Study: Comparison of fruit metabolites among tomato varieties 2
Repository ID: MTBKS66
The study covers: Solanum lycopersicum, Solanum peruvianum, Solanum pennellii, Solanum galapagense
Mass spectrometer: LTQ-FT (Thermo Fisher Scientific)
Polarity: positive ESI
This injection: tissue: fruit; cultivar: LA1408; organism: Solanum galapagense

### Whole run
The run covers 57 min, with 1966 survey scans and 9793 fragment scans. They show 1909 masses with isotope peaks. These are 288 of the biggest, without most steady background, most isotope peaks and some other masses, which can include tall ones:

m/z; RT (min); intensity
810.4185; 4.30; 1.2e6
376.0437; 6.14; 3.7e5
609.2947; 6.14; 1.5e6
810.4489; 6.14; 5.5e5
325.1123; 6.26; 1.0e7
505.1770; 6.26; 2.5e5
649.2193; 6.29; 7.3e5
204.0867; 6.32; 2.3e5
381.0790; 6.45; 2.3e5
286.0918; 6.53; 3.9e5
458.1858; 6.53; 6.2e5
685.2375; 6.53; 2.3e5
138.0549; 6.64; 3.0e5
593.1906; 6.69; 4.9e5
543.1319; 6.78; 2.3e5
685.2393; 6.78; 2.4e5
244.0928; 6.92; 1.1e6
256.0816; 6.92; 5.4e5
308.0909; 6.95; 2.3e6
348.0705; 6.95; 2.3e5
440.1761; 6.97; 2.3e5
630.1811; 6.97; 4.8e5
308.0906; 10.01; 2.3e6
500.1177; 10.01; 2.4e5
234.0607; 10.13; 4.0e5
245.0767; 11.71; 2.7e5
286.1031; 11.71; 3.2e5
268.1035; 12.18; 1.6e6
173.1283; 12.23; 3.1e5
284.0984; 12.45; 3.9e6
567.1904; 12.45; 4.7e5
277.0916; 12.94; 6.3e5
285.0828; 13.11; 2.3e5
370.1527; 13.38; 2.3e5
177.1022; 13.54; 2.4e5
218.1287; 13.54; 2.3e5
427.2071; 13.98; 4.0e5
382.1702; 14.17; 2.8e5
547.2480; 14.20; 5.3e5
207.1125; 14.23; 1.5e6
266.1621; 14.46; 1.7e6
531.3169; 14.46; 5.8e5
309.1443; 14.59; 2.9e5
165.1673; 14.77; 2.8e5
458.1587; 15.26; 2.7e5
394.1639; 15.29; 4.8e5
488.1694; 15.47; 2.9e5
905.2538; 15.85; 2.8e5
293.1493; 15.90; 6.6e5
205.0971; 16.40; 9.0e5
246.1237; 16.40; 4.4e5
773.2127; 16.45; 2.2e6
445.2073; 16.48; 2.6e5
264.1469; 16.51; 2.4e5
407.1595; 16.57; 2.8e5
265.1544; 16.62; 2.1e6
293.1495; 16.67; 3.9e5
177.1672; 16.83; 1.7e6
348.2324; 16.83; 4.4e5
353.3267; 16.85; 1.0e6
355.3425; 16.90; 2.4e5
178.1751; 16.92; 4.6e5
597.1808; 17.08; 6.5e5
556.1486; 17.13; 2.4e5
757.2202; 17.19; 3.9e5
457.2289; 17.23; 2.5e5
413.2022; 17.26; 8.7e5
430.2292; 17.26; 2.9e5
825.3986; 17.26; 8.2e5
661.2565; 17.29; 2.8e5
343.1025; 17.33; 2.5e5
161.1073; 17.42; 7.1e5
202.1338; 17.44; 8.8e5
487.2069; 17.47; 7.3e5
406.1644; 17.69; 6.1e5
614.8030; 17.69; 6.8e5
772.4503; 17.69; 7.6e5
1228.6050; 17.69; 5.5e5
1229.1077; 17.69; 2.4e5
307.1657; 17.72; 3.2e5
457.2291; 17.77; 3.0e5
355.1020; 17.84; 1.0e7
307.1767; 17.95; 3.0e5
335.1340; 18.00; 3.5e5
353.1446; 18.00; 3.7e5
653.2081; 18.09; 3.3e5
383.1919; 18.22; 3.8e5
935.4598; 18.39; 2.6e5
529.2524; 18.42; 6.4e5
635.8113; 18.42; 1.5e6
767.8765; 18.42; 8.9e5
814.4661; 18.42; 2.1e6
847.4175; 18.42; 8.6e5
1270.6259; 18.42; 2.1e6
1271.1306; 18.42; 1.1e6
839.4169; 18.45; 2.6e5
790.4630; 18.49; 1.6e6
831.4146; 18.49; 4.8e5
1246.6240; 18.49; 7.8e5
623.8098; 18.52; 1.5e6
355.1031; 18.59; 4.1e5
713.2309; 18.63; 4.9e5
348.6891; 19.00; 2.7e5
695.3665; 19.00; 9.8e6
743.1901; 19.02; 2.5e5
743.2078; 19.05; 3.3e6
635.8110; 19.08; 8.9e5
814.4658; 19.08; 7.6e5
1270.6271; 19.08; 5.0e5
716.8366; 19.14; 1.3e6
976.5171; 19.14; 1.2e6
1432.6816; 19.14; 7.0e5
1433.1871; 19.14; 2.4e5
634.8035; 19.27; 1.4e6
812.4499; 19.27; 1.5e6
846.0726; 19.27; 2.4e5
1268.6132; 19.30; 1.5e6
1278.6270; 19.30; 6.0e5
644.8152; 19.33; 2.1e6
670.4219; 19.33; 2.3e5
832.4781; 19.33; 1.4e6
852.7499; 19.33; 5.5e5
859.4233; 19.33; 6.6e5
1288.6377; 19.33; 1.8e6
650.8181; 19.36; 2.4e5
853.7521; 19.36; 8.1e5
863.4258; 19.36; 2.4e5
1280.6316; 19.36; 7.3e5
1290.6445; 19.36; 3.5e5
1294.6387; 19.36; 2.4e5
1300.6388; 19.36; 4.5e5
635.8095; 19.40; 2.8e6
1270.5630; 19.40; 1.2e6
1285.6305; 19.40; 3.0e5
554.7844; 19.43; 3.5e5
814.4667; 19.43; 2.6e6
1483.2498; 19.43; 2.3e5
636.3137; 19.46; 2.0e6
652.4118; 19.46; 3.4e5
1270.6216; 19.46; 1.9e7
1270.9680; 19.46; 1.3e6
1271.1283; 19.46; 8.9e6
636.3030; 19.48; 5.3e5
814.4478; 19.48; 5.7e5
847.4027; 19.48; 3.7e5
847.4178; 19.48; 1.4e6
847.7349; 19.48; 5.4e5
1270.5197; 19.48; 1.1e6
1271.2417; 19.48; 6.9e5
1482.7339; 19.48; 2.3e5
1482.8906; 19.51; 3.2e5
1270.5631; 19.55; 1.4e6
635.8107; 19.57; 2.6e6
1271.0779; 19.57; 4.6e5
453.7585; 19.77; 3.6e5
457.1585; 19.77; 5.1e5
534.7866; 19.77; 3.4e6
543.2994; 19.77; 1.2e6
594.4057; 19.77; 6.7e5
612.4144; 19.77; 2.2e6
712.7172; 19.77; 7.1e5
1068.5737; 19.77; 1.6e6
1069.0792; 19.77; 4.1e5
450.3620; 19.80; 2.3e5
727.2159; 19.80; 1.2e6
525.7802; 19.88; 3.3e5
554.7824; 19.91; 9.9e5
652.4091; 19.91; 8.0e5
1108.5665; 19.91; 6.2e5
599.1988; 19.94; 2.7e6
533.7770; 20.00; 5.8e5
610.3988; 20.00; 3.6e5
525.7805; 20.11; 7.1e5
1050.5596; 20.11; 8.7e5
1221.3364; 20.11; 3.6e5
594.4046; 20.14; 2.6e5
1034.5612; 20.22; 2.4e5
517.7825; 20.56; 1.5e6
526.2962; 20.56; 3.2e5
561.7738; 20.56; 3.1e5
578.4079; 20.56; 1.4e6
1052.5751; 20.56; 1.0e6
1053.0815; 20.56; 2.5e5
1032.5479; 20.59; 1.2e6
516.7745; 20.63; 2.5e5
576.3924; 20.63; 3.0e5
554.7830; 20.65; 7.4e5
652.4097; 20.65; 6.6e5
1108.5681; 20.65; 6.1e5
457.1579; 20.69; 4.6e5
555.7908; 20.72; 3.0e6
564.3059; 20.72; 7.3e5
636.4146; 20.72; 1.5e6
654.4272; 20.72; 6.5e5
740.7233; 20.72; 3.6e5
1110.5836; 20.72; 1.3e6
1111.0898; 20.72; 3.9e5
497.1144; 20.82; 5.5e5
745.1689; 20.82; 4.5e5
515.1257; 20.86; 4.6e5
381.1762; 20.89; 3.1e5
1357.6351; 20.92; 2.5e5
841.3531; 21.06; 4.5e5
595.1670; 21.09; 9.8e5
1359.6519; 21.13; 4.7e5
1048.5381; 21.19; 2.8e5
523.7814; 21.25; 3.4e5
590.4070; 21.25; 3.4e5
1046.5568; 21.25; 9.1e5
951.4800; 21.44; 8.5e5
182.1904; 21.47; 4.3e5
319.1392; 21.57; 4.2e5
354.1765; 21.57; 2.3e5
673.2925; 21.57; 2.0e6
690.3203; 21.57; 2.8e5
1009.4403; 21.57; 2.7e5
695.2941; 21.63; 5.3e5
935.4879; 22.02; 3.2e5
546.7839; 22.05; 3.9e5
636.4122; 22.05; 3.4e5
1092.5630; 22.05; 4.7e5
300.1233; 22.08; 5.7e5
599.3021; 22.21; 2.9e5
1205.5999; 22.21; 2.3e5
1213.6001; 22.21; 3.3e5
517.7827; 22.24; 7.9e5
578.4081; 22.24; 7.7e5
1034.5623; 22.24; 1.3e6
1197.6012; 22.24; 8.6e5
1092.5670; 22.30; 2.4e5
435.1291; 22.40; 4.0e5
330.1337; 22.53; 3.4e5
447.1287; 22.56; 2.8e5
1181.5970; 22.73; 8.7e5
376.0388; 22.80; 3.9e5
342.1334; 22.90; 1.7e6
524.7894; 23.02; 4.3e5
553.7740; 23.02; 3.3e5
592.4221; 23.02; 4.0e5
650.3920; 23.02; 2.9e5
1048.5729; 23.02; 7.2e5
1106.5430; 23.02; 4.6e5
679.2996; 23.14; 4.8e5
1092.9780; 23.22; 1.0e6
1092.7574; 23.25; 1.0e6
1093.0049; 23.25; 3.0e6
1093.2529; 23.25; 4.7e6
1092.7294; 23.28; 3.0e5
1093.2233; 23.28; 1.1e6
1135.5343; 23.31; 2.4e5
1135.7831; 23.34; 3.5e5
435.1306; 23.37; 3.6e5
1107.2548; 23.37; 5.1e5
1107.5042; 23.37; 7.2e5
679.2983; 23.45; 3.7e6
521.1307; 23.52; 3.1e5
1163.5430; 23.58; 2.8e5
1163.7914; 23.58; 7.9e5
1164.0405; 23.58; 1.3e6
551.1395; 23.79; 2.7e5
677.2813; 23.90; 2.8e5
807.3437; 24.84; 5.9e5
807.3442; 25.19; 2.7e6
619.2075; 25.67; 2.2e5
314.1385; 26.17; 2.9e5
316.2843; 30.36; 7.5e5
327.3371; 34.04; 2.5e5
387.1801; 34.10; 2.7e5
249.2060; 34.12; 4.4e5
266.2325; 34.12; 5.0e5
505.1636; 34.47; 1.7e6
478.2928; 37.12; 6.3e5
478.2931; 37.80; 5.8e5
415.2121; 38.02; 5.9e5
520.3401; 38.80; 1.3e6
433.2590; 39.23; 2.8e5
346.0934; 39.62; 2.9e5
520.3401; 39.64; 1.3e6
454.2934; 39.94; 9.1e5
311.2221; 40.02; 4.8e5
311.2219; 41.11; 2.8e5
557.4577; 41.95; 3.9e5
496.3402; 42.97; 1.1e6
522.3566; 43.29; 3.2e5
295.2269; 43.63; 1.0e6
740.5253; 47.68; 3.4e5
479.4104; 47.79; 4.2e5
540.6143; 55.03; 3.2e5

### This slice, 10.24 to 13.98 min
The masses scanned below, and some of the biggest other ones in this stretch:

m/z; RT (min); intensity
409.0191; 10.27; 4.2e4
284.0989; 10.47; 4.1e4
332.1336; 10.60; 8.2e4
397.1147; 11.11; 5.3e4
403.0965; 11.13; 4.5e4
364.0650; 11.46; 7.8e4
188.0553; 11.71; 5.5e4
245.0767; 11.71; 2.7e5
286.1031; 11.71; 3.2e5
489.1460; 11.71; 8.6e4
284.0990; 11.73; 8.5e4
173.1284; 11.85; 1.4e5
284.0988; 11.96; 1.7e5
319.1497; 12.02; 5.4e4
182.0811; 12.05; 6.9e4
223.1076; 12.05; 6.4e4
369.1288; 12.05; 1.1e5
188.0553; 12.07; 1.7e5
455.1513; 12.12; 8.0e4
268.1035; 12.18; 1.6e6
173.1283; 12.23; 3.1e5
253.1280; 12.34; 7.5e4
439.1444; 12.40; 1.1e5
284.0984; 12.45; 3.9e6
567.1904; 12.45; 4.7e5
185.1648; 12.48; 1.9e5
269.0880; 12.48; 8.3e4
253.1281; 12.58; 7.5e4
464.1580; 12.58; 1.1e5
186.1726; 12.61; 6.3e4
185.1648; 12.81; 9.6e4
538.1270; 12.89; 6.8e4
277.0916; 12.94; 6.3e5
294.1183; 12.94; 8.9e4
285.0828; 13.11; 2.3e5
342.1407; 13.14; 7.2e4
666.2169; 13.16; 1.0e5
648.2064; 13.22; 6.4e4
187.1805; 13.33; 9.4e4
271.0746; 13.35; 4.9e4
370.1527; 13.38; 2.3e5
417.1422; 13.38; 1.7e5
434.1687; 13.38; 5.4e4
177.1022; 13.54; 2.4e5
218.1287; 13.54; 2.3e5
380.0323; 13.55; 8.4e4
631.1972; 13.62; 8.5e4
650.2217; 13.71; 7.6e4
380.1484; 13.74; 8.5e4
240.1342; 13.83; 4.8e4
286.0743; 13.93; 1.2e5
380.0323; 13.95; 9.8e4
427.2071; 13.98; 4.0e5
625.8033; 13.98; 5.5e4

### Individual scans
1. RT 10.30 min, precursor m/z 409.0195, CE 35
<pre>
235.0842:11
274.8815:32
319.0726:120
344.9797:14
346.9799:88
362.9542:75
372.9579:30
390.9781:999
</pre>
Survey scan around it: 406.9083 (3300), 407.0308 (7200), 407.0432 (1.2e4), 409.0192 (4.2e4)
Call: Reads as inorganic or metal-containing ion. This scan alone may not settle the call.

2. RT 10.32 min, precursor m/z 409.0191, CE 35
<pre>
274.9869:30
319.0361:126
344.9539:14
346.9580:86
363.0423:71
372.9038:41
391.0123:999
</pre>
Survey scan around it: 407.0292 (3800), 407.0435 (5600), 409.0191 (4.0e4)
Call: Reads as inorganic or metal-containing ion. This scan alone may not settle the call.

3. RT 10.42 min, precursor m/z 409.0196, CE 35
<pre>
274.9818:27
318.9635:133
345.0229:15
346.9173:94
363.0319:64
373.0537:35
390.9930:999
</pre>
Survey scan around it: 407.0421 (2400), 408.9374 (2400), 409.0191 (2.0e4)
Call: Reads as inorganic or metal-containing ion. This scan alone may not settle the call.

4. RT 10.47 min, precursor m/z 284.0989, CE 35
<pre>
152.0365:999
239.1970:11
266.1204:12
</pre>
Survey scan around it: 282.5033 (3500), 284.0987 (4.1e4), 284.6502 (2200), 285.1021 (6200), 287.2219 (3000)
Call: The ion is C10H14N5O5+. This scan alone may not settle the call.

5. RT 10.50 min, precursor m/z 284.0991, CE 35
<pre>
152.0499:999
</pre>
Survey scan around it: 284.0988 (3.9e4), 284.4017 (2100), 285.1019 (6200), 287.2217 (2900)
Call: The ion is C10H14N5O5+. This scan alone may not settle the call. Some main peaks are unassigned, so the spectrum may be mixed.

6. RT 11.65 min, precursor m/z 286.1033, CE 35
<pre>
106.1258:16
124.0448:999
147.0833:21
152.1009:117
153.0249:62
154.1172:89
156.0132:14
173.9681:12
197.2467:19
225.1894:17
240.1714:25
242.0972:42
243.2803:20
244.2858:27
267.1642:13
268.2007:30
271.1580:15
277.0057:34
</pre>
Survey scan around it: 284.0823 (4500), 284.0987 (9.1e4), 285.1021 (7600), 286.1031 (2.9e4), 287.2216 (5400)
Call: Ion formula probably C11H16N3O6+. This ion alone may not settle the call. Some main peaks are unassigned, so the spectrum may be mixed.

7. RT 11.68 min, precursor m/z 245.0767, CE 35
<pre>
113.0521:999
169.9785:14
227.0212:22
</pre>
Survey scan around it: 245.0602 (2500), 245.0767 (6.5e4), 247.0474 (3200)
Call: The ion is C9H13N2O6+. This scan alone may not settle the call. Some main peaks are unassigned, so the spectrum may be mixed.

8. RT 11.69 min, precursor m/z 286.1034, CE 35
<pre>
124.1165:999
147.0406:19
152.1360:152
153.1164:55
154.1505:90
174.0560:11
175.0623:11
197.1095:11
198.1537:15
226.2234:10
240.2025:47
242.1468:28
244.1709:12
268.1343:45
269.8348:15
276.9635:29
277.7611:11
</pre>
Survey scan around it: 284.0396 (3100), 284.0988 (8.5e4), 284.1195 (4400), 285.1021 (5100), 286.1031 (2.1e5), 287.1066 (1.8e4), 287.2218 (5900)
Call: The ion is C11H16N3O6+. This ion alone may not settle the call. Some main peaks are unassigned, so the spectrum may be mixed.

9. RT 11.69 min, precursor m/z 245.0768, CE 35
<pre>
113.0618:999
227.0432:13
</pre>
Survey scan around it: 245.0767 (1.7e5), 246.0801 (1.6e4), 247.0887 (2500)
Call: The ion is C9H13N2O6+. This scan alone may not settle the call. Some main peaks are unassigned, so the spectrum may be mixed.

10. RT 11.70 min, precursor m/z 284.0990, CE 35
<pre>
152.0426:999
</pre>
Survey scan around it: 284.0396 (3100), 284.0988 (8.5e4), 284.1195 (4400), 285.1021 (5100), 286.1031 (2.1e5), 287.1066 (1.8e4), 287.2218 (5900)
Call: Ion formula probably C10H14N5O5+. This scan alone may not settle the call.
Chance of each structure for C10H13N5O5 [M+H]+:
Guanosine, Nc1nc2c(ncn2C2OC(CO)C(O)C2O)c(=O)[nH]1 21%
Crotonoside, Nc1nc(O)nc2c1ncn2C1OC(CO)C(O)C1O 3%
other 76%

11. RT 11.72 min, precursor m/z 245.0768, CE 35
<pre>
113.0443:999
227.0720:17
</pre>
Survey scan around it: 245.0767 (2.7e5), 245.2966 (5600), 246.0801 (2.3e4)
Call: The ion is C9H13N2O6+. This scan alone may not settle the call.

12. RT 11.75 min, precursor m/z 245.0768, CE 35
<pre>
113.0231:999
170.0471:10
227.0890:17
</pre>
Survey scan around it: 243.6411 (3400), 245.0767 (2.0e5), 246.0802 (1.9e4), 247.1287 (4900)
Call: The ion is C9H13N2O6+.
Assigned peaks:
113.0231: C5H5O3+ loss of C4H8N2O3

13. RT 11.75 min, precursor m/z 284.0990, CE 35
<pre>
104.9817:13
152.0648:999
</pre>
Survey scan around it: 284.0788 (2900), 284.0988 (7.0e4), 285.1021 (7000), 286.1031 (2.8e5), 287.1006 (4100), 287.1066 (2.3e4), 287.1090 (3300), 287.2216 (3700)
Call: Ion formula probably C10H14N5O5+. This scan alone may not settle the call. Some main peaks are unassigned, so the spectrum may be mixed.

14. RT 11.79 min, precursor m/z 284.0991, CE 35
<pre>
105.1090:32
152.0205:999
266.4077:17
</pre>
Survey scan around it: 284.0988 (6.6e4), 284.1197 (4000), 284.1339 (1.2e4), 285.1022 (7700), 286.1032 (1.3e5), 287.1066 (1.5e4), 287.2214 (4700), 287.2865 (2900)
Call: Ion formula probably C10H14N5O5+. This scan alone may not settle the call.
Chance of each structure for C10H13N5O5 [M+H]+:
Guanosine, Nc1nc2c(ncn2C2OC(CO)C(O)C2O)c(=O)[nH]1 21%
Crotonoside, Nc1nc(O)nc2c1ncn2C1OC(CO)C(O)C1O 3%
other 76%

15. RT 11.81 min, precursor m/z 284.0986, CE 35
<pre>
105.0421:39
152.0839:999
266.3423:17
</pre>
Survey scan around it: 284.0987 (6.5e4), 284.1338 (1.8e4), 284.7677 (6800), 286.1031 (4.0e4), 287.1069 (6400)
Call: Ion formula probably C10H14N5O5+. This scan alone may not settle the call.
Chance of each structure for C10H13N5O5 [M+H]+:
Guanosine, Nc1nc2c(ncn2C2OC(CO)C(O)C2O)c(=O)[nH]1 21%
Crotonoside, Nc1nc(O)nc2c1ncn2C1OC(CO)C(O)C1O 3%
other 76%

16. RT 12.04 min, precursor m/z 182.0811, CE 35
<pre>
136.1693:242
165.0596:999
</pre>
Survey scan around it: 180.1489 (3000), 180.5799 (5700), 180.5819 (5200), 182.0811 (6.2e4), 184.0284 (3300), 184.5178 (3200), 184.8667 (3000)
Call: The ion is C9H12NO3+. This scan alone may not settle the call. Some main peaks are unassigned, so the spectrum may be mixed.

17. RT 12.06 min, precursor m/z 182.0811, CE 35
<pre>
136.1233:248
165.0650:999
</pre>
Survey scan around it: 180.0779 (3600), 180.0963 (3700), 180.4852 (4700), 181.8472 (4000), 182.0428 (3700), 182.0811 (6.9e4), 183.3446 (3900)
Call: Ion formula probably C9H12NO3+. Some main peaks are unassigned, so the spectrum may be mixed.

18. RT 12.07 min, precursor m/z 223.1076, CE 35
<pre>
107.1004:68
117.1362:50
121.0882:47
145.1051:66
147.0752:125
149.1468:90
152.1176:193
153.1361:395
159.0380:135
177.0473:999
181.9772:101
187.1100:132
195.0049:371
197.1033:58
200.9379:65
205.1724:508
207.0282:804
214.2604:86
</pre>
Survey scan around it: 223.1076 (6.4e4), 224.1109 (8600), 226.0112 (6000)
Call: Ion formula probably C11H15N2O3+. This ion alone may not settle the call. Some main peaks are unassigned, so the spectrum may be mixed.

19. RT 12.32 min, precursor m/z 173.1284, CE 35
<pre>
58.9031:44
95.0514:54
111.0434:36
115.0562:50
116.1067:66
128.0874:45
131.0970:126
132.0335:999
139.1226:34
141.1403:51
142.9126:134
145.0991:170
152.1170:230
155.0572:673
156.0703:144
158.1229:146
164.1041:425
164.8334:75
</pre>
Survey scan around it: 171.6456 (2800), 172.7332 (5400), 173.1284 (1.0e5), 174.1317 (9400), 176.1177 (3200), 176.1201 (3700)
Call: Ion formula probably C8H17N2O2+. This ion alone may not settle the call. Some main peaks are unassigned, so the spectrum may be mixed.

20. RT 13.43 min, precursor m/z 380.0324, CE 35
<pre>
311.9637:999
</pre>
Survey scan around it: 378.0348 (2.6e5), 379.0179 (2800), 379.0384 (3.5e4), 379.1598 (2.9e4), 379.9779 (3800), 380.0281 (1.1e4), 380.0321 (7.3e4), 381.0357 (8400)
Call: Reads as inorganic or metal-containing ion. This scan alone may not settle the call.

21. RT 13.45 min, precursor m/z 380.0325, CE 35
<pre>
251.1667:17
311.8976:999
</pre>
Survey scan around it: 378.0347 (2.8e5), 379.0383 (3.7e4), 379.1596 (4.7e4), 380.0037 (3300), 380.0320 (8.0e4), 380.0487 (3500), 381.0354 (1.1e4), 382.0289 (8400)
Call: Reads as inorganic or metal-containing ion. This scan alone may not settle the call.

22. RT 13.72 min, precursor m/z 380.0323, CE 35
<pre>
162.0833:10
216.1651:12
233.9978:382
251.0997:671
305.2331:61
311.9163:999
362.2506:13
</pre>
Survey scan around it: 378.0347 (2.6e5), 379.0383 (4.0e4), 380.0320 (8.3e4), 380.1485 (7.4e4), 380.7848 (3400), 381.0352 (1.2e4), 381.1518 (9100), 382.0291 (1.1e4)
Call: Reads as inorganic or metal-containing ion. This scan alone may not settle the call. The spectrum may be mixed.

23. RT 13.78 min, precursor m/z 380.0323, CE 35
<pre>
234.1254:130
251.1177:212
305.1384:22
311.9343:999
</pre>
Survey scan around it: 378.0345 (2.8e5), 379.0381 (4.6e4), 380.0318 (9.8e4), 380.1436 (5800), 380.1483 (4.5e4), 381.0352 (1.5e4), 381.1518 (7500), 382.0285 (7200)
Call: Reads as inorganic or metal-containing ion.

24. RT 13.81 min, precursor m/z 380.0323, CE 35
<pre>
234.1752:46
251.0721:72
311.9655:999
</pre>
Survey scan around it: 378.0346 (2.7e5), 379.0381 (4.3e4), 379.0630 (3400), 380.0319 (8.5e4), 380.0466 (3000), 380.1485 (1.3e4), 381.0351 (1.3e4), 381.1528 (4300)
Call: Reads as inorganic or metal-containing ion. This scan alone may not settle the call.

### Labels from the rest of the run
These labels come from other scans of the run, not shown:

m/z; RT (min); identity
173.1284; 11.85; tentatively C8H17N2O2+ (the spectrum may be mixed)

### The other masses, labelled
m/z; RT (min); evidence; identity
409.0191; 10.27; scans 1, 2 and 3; probably an inorganic or metal-containing ion
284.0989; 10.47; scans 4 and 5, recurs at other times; probably C10H14N5O5+ (perhaps background, or a peak's tail)
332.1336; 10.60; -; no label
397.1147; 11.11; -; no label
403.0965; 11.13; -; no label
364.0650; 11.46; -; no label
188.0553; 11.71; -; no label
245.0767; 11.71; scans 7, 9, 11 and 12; probably C9H13N2O6+ (the spectrum may be mixed)
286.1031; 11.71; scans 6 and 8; tentatively C11H16N3O6+ (the spectrum may be mixed)
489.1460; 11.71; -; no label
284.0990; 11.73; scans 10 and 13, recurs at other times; tentatively C10H14N5O5+ (perhaps background, or a peak's tail)
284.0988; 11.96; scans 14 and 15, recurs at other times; tentatively C10H14N5O5+ (perhaps background, or a peak's tail)
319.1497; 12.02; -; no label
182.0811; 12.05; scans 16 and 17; probably C9H12NO3+ (the spectrum may be mixed)
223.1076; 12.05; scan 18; tentatively C11H15N2O3+ (the spectrum may be mixed)
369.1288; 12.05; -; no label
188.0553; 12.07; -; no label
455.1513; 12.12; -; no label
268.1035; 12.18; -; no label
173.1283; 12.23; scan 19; tentatively C8H17N2O2+ (the spectrum may be mixed)
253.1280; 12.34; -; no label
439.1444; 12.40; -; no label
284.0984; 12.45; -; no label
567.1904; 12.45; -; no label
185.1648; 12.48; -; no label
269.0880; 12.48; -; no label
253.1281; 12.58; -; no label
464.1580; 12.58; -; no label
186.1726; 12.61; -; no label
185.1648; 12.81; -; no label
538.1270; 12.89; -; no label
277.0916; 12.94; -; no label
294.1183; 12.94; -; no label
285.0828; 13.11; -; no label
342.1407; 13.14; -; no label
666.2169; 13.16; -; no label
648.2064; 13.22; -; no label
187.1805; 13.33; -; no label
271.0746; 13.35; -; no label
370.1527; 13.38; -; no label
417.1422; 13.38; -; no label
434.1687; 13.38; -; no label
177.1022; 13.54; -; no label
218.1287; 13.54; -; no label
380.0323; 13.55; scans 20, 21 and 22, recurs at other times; probably an inorganic or metal-containing ion (perhaps background, or a peak's tail)
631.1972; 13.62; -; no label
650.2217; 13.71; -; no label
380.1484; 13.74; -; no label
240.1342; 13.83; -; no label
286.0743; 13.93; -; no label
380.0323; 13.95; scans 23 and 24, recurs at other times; probably an inorganic or metal-containing ion (perhaps background, or a peak's tail)
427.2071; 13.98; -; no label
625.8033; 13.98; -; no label